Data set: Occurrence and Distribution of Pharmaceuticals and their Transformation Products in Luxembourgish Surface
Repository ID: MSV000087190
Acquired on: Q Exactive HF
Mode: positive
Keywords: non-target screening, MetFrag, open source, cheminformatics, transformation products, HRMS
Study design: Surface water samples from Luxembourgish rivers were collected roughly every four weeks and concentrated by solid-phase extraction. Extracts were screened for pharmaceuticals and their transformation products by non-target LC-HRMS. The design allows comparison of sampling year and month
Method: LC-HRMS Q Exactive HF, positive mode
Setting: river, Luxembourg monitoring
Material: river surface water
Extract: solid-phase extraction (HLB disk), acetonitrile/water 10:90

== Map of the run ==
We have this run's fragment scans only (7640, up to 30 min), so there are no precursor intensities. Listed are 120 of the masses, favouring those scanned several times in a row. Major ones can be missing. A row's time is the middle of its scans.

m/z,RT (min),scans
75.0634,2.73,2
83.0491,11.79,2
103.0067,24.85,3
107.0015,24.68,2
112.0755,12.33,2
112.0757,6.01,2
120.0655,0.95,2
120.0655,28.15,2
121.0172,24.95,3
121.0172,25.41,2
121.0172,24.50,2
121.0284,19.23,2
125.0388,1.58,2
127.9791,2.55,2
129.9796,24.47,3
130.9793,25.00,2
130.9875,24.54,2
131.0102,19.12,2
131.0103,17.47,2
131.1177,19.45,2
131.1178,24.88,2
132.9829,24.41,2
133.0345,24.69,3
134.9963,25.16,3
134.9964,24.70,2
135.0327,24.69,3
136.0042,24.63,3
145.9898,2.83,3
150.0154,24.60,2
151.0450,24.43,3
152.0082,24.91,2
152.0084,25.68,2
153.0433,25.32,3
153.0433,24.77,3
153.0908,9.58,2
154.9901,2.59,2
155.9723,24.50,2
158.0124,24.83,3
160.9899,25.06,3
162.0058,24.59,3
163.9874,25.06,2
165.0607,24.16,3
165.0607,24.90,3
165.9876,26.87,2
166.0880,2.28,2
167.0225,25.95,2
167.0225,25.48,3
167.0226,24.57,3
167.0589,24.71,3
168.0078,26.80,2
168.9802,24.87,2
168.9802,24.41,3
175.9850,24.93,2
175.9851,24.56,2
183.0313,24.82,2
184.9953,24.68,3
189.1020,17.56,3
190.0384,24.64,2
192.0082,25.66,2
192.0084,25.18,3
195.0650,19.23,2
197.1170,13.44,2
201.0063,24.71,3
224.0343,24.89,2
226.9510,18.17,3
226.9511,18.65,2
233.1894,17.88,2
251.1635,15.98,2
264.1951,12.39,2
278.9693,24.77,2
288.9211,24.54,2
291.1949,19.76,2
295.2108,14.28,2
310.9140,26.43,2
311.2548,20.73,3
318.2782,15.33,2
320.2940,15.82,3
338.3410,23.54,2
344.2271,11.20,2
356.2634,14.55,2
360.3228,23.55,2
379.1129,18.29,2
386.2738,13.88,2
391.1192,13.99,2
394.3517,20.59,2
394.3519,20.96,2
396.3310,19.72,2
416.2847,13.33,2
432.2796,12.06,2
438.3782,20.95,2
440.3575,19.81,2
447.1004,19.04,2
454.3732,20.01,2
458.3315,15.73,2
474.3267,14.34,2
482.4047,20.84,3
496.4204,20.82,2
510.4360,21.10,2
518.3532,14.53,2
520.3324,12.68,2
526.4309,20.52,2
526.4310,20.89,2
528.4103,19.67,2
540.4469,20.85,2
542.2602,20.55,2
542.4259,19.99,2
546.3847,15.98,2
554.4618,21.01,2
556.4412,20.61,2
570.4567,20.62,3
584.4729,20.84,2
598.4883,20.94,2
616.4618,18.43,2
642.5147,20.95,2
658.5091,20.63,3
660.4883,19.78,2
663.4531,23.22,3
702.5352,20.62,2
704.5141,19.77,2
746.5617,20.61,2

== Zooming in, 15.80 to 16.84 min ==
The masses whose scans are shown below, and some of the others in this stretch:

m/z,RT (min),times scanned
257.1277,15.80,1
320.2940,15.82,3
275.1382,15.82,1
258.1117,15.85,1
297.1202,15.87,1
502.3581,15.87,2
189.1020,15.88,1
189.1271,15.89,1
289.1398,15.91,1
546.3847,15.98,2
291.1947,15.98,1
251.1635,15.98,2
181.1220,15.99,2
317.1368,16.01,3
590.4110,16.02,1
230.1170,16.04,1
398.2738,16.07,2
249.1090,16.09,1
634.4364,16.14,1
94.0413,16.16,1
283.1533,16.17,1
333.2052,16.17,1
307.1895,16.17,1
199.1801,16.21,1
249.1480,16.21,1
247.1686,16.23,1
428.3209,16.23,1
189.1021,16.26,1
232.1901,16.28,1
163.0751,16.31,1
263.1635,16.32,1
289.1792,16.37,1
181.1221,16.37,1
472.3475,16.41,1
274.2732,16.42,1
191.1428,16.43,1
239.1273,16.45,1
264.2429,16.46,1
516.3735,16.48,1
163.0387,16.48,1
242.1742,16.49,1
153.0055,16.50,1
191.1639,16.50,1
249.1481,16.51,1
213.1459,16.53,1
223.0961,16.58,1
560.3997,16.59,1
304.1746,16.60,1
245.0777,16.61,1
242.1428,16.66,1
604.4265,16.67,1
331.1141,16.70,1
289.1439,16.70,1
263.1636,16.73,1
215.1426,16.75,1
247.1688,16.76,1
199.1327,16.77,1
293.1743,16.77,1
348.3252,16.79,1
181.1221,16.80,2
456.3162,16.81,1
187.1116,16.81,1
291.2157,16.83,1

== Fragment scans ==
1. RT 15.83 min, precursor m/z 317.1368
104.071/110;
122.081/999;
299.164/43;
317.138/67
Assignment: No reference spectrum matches. Formula candidates: C12H22N4O4P+, score 0.13. Fragments with one fitting formula: 122.081 C4H12NO3+, 104.071 C4H10NO2+.

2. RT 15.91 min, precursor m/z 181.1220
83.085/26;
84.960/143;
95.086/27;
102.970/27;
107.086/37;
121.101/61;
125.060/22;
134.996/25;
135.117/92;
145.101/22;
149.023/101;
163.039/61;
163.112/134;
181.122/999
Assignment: Likely formula C11H16O2 ([M+H]+, ion C11H17O2+). (p = 0.76).
Ranked candidates for C11H16O2 [M+H]+: Dihydroactinidiolide, CC1(C)CCCC2(C)OC(=O)C=C12 23% | something else 77%
Peak formulas, by exact mass: 181.122 = C11H17O2+ precursor | 163.112 = C11H15O+ (loss of H2O) | 145.101 = C11H13+ (loss of 2 H2O) | 135.117 = C10H15+ (loss of CH2O2) | 125.060 = C7H9O2+ (loss of C4H8) | 121.101 = C9H13+ (loss of C2H4O2) | 107.086 = C8H11+ (loss of C3H6O2) | 95.086 = C7H11+ (loss of C4H6O2) | 83.085 = C6H11+ (loss of C5H6O2)

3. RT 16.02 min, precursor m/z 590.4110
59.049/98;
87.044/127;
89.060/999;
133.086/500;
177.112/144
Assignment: Likely formula C27H56O12 ([M+NH4]+, ion C27H60NO12+). (p = 0.77). Class: Organooxygen compounds.
Ranked candidates for C27H56O12 [M+NH4]+: CC(CO)OCC(C)OCC(C)OCC(C)OCC(C)OCCOCCOCCOCCOCCOCCO (in silico) 13% | CCC(C)COCCOCCOCCOCCOCCOCCOCCOCCOCCOCCOCCO 7% | CCCCCOCCOCCOCCOCCOCCOCCOCCOCCOCCOCCOCCO 3% | something else 77%
Peak formulas, by exact mass: 177.112 = C8H17O4+ | 133.086 = C6H13O3+ | 89.060 = C4H9O2+ | 87.044 = C4H7O2+ | 59.049 = C3H7O+

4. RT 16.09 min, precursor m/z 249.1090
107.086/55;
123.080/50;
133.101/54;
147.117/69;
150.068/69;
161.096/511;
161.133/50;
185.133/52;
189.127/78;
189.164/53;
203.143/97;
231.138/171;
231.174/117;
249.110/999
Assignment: Tentative composition C12H18NaO4+. (p = 0.59).
Peak formulas, by exact mass: 249.110 = C12H18NaO4+ precursor | 161.096 = C11H13O+ | 150.068 = C9H10O2+• | 147.117 = C11H15+ | 133.101 = C10H13+ | 123.080 = C8H11O+ | 107.086 = C8H11+

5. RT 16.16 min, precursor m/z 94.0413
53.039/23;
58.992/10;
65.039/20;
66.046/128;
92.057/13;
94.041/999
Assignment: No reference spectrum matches. Formula: undetermined. Mass differences fit CO to 66.046. Fragments with one fitting formula: 65.039 C5H5+, 53.039 C4H5+.

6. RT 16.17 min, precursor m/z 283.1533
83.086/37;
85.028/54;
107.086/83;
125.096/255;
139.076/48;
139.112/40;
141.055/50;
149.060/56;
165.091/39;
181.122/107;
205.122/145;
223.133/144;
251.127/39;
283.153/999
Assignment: Likely formula C15H22O5 ([M+H]+, ion C15H23O5+). (p = 0.86).
Peak formulas, by exact mass: 283.153 = C15H23O5+ precursor | 251.127 = C14H19O4+ (loss of CH4O) | 223.133 = C13H19O3+ (loss of C2H4O2) | 205.122 = C13H17O2+ (loss of C2H6O3) | 181.122 = C11H17O2+ | 165.091 = C10H13O2+ | 149.060 = C9H9O2+ | 141.055 = C7H9O3+ | 139.112 = C9H15O+ | 139.076 = C8H11O2+ | 125.096 = C8H13O+ | 107.086 = C8H11+ | 85.028 = C4H5O2+ | 83.086 = C6H11+

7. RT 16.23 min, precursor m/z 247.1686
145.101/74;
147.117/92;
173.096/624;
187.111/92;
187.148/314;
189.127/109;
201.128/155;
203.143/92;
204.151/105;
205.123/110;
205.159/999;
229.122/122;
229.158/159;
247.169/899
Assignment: Composition C16H23O2+; not identified further. (p = 0.99).
Peak formulas, by exact mass: 247.169 = C16H23O2+ precursor | 229.158 = C16H21O+ (loss of H2O) | 205.159 = C14H21O+ (loss of C2H2O) | 205.123 = C13H17O2+ (loss of C3H6) | 204.151 = C14H20O+• | 203.143 = C14H19O+ (loss of C2H4O) | 201.128 = C14H17O+ (loss of C2H6O) | 189.127 = C13H17O+ (loss of C3H6O) | 187.148 = C14H19+ (loss of C2H4O2) | 187.111 = C13H15O+ (loss of C3H8O) | 173.096 = C12H13O+ (loss of C4H10O) | 147.117 = C11H15+ | 145.101 = C11H13+

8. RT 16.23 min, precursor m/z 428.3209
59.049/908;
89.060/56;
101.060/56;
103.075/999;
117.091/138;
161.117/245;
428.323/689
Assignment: Likely formula C20H42O8 ([M+NH4]+, ion C20H46NO8+). (p = 0.97). Class: Organooxygen compounds.
Ranked candidates for C20H42O8 [M+NH4]+: CC(O)COC(C)COC(C)COC(C)COC(C)COC(C)COCCO (in silico) 13% | CC(CO)OCC(C)OCC(C)OCC(C)OCC(C)OCC(C)OCCO (in silico) 4% | something else 83%
Peak formulas, by exact mass: 428.323 = C20H46NO8+ precursor | 161.117 = C8H17O3+ | 117.091 = C6H13O2+ | 103.075 = C5H11O2+ | 101.060 = C5H9O2+ | 89.060 = C4H9O2+ | 59.049 = C3H7O+

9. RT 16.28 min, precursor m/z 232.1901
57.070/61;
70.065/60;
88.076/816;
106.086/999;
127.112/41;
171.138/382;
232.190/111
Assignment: Likely N,N-bis(2-hydroxyethyl)octanamide, CCCCCCCC(=O)N(CCO)CCO (C12H25NO3, [M+H]+). (p = 0.78). Class: Fatty Acyls.
Ranked candidates for C12H25NO3 [M+H]+: N,N-bis(2-hydroxyethyl)octanamide, CCCCCCCC(=O)N(CCO)CCO 78% | something else 22%
Peak formulas, by exact mass: 232.190 = C12H26NO3+ precursor | 171.138 = C10H19O2+ (loss of C2H7NO) | 127.112 = C8H15O+ | 106.086 = C4H12NO2+ | 88.076 = C4H10NO+ | 70.065 = C4H8N+ | 57.070 = C4H9+

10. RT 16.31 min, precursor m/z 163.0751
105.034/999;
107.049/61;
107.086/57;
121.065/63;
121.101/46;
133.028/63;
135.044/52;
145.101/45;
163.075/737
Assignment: Composition C10H11O2+; not identified further. (p = 1.00). Class: Organooxygen compounds.
Peak formulas, by exact mass: 163.075 = C10H11O2+ precursor | 135.044 = C8H7O2+ (loss of C2H4) | 133.028 = C8H5O2+ (loss of C2H6) | 121.065 = C8H9O+ (loss of C2H2O) | 107.086 = C8H11+ (loss of C2O2) | 107.049 = C7H7O+ (loss of C3H4O) | 105.034 = C7H5O+ (loss of C3H6O)

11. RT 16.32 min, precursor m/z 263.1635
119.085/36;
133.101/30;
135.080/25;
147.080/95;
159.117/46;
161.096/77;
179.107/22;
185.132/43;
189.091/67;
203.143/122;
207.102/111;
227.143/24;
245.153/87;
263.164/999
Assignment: Composition C16H23O3+; not identified further. (p = 1.00).
Peak formulas, by exact mass: 263.164 = C16H23O3+ precursor | 245.153 = C16H21O2+ (loss of H2O) | 227.143 = C16H19O+ (loss of 2 H2O) | 207.102 = C12H15O3+ (loss of C4H8) | 203.143 = C14H19O+ (loss of C2H4O2) | 189.091 = C12H13O2+ (loss of C4H10O) | 185.132 = C14H17+ (loss of C2H6O3) | 179.107 = C11H15O2+ (loss of C5H8O) | 161.096 = C11H13O+ | 159.117 = C12H15+ | 147.080 = C10H11O+ | 135.080 = C9H11O+ | 133.101 = C10H13+ | 119.085 = C9H11+

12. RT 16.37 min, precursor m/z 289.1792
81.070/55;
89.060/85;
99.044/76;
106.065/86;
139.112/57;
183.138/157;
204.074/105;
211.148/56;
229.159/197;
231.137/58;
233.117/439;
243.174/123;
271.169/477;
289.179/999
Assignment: Composition C18H25O3+; not identified further. (p = 0.99).
Peak formulas, by exact mass: 289.179 = C18H25O3+ precursor | 271.169 = C18H23O2+ (loss of H2O) | 243.174 = C17H23O+ (loss of CH2O2) | 233.117 = C14H17O3+ (loss of C4H8) | 231.137 = C15H19O2+ (loss of C3H6O) | 229.159 = C16H21O+ (loss of C2H4O2) | 211.148 = C16H19+ (loss of C2H6O3) | 183.138 = C11H19O2+ | 139.112 = C9H15O+ | 99.044 = C5H7O2+ | 81.070 = C6H9+

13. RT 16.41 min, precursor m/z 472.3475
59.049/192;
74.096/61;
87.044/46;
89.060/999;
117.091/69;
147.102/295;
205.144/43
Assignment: Likely formula C22H46O9 ([M+NH4]+, ion C22H50NO9+). (p = 0.97). Class: Organooxygen compounds.
Peak formulas, by exact mass: 205.144 = C10H21O4+ | 147.102 = C7H15O3+ | 117.091 = C6H13O2+ | 89.060 = C4H9O2+ | 87.044 = C4H7O2+ | 59.049 = C3H7O+

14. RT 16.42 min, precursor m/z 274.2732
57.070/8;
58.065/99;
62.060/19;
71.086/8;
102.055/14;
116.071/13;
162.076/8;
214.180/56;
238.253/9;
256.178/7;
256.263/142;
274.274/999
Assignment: Likely formula C16H35NO2 ([M+H]+, ion C16H36NO2+). (p = 0.81).
Ranked candidates for C16H35NO2 [M+H]+: 2-hydroxy-N,N-dimethyltetradecan-1-amine oxide, CCCCCCCCCCCCC(O)C[N+](C)(C)[O-] 23% | something else 77%
Peak formulas, by exact mass: 274.274 = C16H36NO2+ precursor | 256.263 = C16H34NO+ (loss of H2O) | 238.253 = C16H32N+ (loss of 2 H2O) | 71.086 = C5H11+ | 62.060 = C2H8NO+ | 58.065 = C3H8N+ | 57.070 = C4H9+

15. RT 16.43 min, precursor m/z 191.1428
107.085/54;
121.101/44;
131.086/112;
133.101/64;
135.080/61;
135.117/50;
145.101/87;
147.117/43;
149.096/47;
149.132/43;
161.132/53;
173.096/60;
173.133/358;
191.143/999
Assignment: Composition C13H19O+; not identified further. (p = 1.00).
Peak formulas, by exact mass: 191.143 = C13H19O+ precursor | 173.133 = C13H17+ (loss of H2O) | 161.132 = C12H17+ (loss of CH2O) | 149.132 = C11H17+ (loss of C2H2O) | 149.096 = C10H13O+ (loss of C3H6) | 147.117 = C11H15+ (loss of C2H4O) | 145.101 = C11H13+ (loss of C2H6O) | 135.117 = C10H15+ (loss of C3H4O) | 135.080 = C9H11O+ (loss of C4H8) | 133.101 = C10H13+ (loss of C3H6O) | 131.086 = C10H11+ (loss of C3H8O) | 121.101 = C9H13+ (loss of C4H6O) | 107.085 = C8H11+ (loss of C5H8O)

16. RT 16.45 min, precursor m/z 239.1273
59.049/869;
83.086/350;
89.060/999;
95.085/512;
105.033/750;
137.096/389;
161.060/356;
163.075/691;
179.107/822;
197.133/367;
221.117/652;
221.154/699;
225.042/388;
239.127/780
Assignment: Likely formula C13H18O4 ([M+H]+, ion C13H19O4+). (p = 0.92).
Peak formulas, by exact mass: 239.127 = C13H19O4+ precursor | 221.117 = C13H17O3+ (loss of H2O) | 179.107 = C11H15O2+ (loss of C2H4O2) | 163.075 = C10H11O2+ (loss of C3H8O2) | 161.060 = C10H9O2+ | 137.096 = C9H13O+ | 105.033 = C7H5O+ | 95.085 = C7H11+ | 89.060 = C4H9O2+ | 83.086 = C6H11+ | 59.049 = C3H7O+

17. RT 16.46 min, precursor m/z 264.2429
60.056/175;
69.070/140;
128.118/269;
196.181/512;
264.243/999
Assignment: Likely formula C16H29N3 ([M+H]+, ion C16H30N3+). (p = 0.95).
Ranked candidates for C16H29N3 [M+H]+: 1,2,3-tris(3-methylbut-2-enyl)guanidine, CC(C)=CCN=C(NCC=C(C)C)NCC=C(C)C 15% | CC(C)=CCNC(=N)N(CC=C(C)C)CC=C(C)C (in silico) 4% | something else 81%
Peak formulas, by exact mass: 264.243 = C16H30N3+ precursor | 196.181 = C11H22N3+ (loss of C5H8) | 128.118 = C6H14N3+ | 69.070 = C5H9+

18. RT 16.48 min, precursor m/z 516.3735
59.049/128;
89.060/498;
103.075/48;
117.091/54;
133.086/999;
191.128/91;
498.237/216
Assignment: Likely formula C24H50O10 ([M+NH4]+, ion C24H54NO10+). (p = 0.95). Class: Organooxygen compounds.
Peak formulas, by exact mass: 191.128 = C9H19O4+ | 133.086 = C6H13O3+ | 117.091 = C6H13O2+ | 103.075 = C5H11O2+ | 89.060 = C4H9O2+ | 59.049 = C3H7O+

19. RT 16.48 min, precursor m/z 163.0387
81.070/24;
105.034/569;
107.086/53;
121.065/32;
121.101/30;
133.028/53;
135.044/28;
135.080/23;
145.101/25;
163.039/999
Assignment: Composition C9H7O3+; not identified further. (p = 0.99).
Peak formulas, by exact mass: 163.039 = C9H7O3+ precursor | 135.044 = C8H7O2+ (loss of CO) | 133.028 = C8H5O2+ (loss of CH2O) | 105.034 = C7H5O+ (loss of C2H2O2)

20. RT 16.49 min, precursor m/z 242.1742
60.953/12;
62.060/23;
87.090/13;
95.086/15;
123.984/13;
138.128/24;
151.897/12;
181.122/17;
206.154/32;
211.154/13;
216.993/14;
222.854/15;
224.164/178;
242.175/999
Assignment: Likely formula C13H23NO3 ([M+H]+, ion C13H24NO3+). (p = 0.72).
Ranked candidates for C13H23NO3 [M+H]+: Dioscoretine, CC(CC(=O)O)CC1(O)CC2CCC1CN2C 16% | 2-(4-hydroxy-1-azabicyclo[3.2.1]octan-4-yl)hexanoic acid, CCCCC(C(=O)O)C1(O)CCN2CCC1C2 8% | CC(CC(=O)O)CC1(O)CC2CCC1N(C)C2 6% | CC1CN(C2CCCCCC2O)CC1C(=O)O 3% | something else 67%
Peak formulas, by exact mass: 242.175 = C13H24NO3+ precursor | 224.164 = C13H22NO2+ (loss of H2O) | 206.154 = C13H20NO+ (loss of 2 H2O) | 181.122 = C11H17O2+ (loss of C2H7NO) | 138.128 = C9H16N+ | 95.086 = C7H11+ | 62.060 = C2H8NO+

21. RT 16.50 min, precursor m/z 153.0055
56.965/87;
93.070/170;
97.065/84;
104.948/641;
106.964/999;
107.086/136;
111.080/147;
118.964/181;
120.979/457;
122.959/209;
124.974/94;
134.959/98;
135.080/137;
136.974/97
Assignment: Reads as inorganic or metal-containing ion. A better scan would help confirm this. (p = 0.78)

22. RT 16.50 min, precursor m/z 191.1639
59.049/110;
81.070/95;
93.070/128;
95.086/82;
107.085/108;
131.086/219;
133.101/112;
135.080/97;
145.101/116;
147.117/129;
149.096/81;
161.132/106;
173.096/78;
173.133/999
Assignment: Tentative composition C10H23O3+. A better scan would help confirm this.

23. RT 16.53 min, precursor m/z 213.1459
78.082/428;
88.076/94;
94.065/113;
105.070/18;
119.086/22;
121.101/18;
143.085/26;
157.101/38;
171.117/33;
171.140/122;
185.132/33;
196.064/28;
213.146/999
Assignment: Tentative composition C10H22NaO3+. Another ion of the same compound would help confirm this.

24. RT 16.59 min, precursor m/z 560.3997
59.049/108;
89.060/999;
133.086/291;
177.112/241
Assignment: Likely formula C26H54O11 ([M+NH4]+, ion C26H58NO11+). (p = 0.78). Class: Organooxygen compounds.
Ranked candidates for C26H54O11 [M+NH4]+: CC(CO)OCC(C)OCC(C)OCC(C)OCC(C)OCC(C)OCCOCCOCCOCCO (in silico) 12% | CC(O)COC(C)COC(C)COC(C)COC(C)COC(C)COCCOCCOCCOCCO (in silico) 4% | something else 84%
Peak formulas, by exact mass: 177.112 = C8H17O4+ | 133.086 = C6H13O3+ | 89.060 = C4H9O2+ | 59.049 = C3H7O+

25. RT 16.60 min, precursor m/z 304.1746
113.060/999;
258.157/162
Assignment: Likely formula C14H22O6 ([M+NH4]+, ion C14H26NO6+). (p = 0.76).
Ranked candidates for C14H22O6 [M+NH4]+: C=C(C)C(=O)OCCOCCOCCOC(=O)C(=C)C 48% | something else 52%
Peak formulas, by exact mass: 113.060 = C6H9O2+

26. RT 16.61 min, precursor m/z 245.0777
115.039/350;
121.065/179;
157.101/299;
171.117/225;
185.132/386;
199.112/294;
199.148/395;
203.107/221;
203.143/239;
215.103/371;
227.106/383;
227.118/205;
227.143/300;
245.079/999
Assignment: Composition C12H14NaO4+; not identified further. Another ion of the same compound would help confirm this.

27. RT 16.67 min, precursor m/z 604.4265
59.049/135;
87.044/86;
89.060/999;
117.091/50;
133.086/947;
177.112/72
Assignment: Likely formula C28H58O12 ([M+NH4]+, ion C28H62NO12+). (p = 0.92). Class: Organooxygen compounds.
Ranked candidates for C28H58O12 [M+NH4]+: CC(CO)OCC(C)OCC(C)OCC(C)OCC(C)OCC(C)OCCOCCOCCOCCOCCO (in silico) 9% | CC(O)COC(C)COC(C)COC(C)COC(C)COC(C)COCCOCCOCCOCCOCCO (in silico) 4% | something else 87%
Peak formulas, by exact mass: 177.112 = C8H17O4+ | 133.086 = C6H13O3+ | 117.091 = C6H13O2+ | 89.060 = C4H9O2+ | 87.044 = C4H7O2+ | 59.049 = C3H7O+

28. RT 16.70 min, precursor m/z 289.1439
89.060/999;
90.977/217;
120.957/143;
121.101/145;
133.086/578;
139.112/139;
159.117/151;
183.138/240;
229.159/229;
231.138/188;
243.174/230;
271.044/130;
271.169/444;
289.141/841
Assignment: Composition C17H21O4+; not identified further. (p = 1.00).
Peak formulas, by exact mass: 289.141 = C17H21O4+ precursor | 231.138 = C15H19O2+ (loss of C2H2O2) | 159.117 = C12H15+ | 139.112 = C9H15O+ | 121.101 = C9H13+

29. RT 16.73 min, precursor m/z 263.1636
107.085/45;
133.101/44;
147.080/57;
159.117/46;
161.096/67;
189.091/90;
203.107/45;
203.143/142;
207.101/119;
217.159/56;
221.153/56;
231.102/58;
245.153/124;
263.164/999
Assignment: Composition C16H23O3+; not identified further. (p = 1.00).
Peak formulas, by exact mass: 263.164 = C16H23O3+ precursor | 245.153 = C16H21O2+ (loss of H2O) | 221.153 = C14H21O2+ (loss of C2H2O) | 217.159 = C15H21O+ (loss of CH2O2) | 207.101 = C12H15O3+ (loss of C4H8) | 203.143 = C14H19O+ (loss of C2H4O2) | 203.107 = C13H15O2+ (loss of C3H8O) | 189.091 = C12H13O2+ (loss of C4H10O) | 161.096 = C11H13O+ | 159.117 = C12H15+ | 147.080 = C10H11O+ | 133.101 = C10H13+ | 107.085 = C8H11+

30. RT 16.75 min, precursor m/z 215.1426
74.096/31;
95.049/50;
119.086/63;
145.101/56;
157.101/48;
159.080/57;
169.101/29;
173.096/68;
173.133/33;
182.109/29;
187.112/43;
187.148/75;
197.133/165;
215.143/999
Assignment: Composition C15H19O+; not identified further. (p = 1.00). Class: Prenol lipids.
Peak formulas, by exact mass: 215.143 = C15H19O+ precursor | 197.133 = C15H17+ (loss of H2O) | 187.148 = C14H19+ (loss of CO) | 187.112 = C13H15O+ (loss of C2H4) | 182.109 = C14H14+• | 173.133 = C13H17+ (loss of C2H2O) | 173.096 = C12H13O+ (loss of C3H6) | 169.101 = C13H13+ (loss of C2H6O) | 159.080 = C11H11O+ (loss of C4H8) | 157.101 = C12H13+ (loss of C3H6O) | 145.101 = C11H13+ (loss of C4H6O) | 119.086 = C9H11+ (loss of C6H8O) | 95.049 = C6H7O+

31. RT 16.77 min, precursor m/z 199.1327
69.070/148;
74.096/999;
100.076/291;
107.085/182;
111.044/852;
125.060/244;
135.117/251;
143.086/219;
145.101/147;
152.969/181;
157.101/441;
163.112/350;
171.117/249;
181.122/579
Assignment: Likely formula C11H18O3 ([M+H]+, ion C11H19O3+). (p = 0.93).
Peak formulas, by exact mass: 181.122 = C11H17O2+ (loss of H2O) | 163.112 = C11H15O+ (loss of 2 H2O) | 145.101 = C11H13+ (loss of 3 H2O) | 135.117 = C10H15+ (loss of CH2O2 + H2O) | 125.060 = C7H9O2+ (loss of C4H10O) | 111.044 = C6H7O2+ (loss of C5H12O) | 107.085 = C8H11+ (loss of C3H8O3) | 69.070 = C5H9+

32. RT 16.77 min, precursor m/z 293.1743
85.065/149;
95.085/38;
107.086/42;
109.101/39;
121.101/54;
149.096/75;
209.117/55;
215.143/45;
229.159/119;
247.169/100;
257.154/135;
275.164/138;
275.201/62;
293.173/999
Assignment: Composition C17H25O4+; not identified further. (p = 1.00).
Peak formulas, by exact mass: 293.173 = C17H25O4+ precursor | 275.164 = C17H23O3+ (loss of H2O) | 257.154 = C17H21O2+ (loss of 2 H2O) | 247.169 = C16H23O2+ (loss of CH2O2) | 229.159 = C16H21O+ (loss of CH2O2 + H2O) | 215.143 = C15H19O+ (loss of C2H6O3) | 209.117 = C12H17O3+ (loss of C5H8O) | 149.096 = C10H13O+ | 121.101 = C9H13+ | 109.101 = C8H13+ | 107.086 = C8H11+ | 95.085 = C7H11+ | 85.065 = C5H9O+

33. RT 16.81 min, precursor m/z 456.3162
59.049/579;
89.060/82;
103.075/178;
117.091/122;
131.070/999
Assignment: Likely formula C21H42O9 ([M+NH4]+, ion C21H46NO9+). (p = 0.98). Class: Organooxygen compounds.
Ranked candidates for C21H42O9 [M+NH4]+: CC(O)COC(C)COC(C)COC(C)COC(C)COC(C)COC(C)C(=O)O (in silico) 15% | CC(O)COC(C)COC(C)COC(C)COC(C)COC(C)COCCC(=O)O 5% | something else 80%
Peak formulas, by exact mass: 131.070 = C6H11O3+ | 117.091 = C6H13O2+ | 103.075 = C5H11O2+ | 89.060 = C4H9O2+ | 59.049 = C3H7O+

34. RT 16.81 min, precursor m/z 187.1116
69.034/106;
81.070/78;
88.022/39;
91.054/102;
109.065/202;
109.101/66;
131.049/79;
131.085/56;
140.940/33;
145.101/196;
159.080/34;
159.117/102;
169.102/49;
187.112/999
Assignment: Composition C13H15O+; not identified further. (p = 0.99).
Peak formulas, by exact mass: 187.112 = C13H15O+ precursor | 169.102 = C13H13+ (loss of H2O) | 159.117 = C12H15+ (loss of CO) | 159.080 = C11H11O+ (loss of C2H4) | 145.101 = C11H13+ (loss of C2H2O) | 131.085 = C10H11+ (loss of C3H4O) | 131.049 = C9H7O+ (loss of C4H8) | 109.065 = C7H9O+ (loss of C6H6) | 91.054 = C7H7+ (loss of C6H8O) | 81.070 = C6H9+ | 69.034 = C4H5O+

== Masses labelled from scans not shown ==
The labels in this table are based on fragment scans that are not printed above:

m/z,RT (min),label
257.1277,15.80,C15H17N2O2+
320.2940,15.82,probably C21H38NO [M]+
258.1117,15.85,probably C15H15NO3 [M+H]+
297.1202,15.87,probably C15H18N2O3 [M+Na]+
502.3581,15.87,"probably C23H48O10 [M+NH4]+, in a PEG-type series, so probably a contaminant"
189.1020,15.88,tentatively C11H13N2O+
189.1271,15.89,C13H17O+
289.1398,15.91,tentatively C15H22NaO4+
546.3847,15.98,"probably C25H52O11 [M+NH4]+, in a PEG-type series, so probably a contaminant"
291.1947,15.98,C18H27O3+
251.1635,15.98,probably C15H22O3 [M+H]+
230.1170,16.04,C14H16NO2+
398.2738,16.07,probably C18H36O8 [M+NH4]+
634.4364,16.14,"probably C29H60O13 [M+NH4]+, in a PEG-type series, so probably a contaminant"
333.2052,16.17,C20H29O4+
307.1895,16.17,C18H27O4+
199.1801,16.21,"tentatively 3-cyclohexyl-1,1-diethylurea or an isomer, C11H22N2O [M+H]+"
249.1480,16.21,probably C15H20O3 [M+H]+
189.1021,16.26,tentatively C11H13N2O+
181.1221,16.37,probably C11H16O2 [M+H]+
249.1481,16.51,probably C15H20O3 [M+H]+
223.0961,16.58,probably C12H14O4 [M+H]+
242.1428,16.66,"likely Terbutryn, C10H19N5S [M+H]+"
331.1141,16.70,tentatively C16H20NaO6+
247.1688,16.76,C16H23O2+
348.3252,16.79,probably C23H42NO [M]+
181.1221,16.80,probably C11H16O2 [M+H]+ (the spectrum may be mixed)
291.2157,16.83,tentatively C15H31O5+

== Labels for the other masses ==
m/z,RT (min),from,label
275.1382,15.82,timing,probably [M+NH4]+ of the molecule that gives 258.1117 (C15H15NO3)
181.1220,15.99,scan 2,probably C11H16O2 [M+H]+
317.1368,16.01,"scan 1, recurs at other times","unknown (perhaps background, or a peak's tail)"
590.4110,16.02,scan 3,"probably C27H56O12 [M+NH4]+, in a PEG-type series, so probably a contaminant"
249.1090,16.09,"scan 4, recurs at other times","tentatively C12H18NaO4+ (perhaps background, or a peak's tail)"
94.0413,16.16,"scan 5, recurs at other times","unknown (perhaps background, or a peak's tail)"
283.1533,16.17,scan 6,probably C15H22O5 [M+H]+
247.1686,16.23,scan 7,C16H23O2+
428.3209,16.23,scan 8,"probably C20H42O8 [M+NH4]+, in a PEG-type series, so probably a contaminant"
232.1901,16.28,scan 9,"likely N,N-bis(2-hydroxyethyl)octanamide, C12H25NO3 [M+H]+, usually a lab contaminant"
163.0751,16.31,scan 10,C10H11O2+
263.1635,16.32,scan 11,C16H23O3+
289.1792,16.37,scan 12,C18H25O3+
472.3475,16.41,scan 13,"probably C22H46O9 [M+NH4]+, in a PEG-type series, so probably a contaminant"
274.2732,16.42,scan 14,probably C16H35NO2 [M+H]+
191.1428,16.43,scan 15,C13H19O+
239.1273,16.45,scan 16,probably C13H18O4 [M+H]+
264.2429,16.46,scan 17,probably C16H29N3 [M+H]+
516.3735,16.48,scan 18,"probably C24H50O10 [M+NH4]+, in a PEG-type series, so probably a contaminant"
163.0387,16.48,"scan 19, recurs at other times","C9H7O3+ (perhaps background, or a peak's tail)"
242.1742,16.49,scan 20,probably C13H23NO3 [M+H]+
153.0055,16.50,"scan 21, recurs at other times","probably an inorganic or metal-containing ion (perhaps background, or a peak's tail)"
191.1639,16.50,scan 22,tentatively C10H23O3+
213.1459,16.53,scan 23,tentatively C10H22NaO3+
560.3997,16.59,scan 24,"probably C26H54O11 [M+NH4]+, in a PEG-type series, so probably a contaminant"
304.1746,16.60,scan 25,probably C14H22O6 [M+NH4]+
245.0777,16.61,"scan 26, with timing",probably [M+Na]+ of the molecule that gives 223.0961 (C12H14O4)
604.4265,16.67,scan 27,"probably C28H58O12 [M+NH4]+, in a PEG-type series, so probably a contaminant"
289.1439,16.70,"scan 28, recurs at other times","C17H21O4+ (perhaps background, or a peak's tail)"
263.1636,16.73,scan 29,C16H23O3+
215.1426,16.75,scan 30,C15H19O+
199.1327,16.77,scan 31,probably C11H18O3 [M+H]+
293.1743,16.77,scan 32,C17H25O4+
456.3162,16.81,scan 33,probably C21H42O9 [M+NH4]+
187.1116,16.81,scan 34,C13H15O+

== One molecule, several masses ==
- At 15.85 min, 2 masses probably come from one molecule, C15H15NO3: 258.1117 [M+H]+ and 275.1382 [M+NH4]+.
- At 16.58 min, 2 masses probably come from one molecule, C12H14O4: 223.0961 [M+H]+ and 245.0777 [M+Na]+.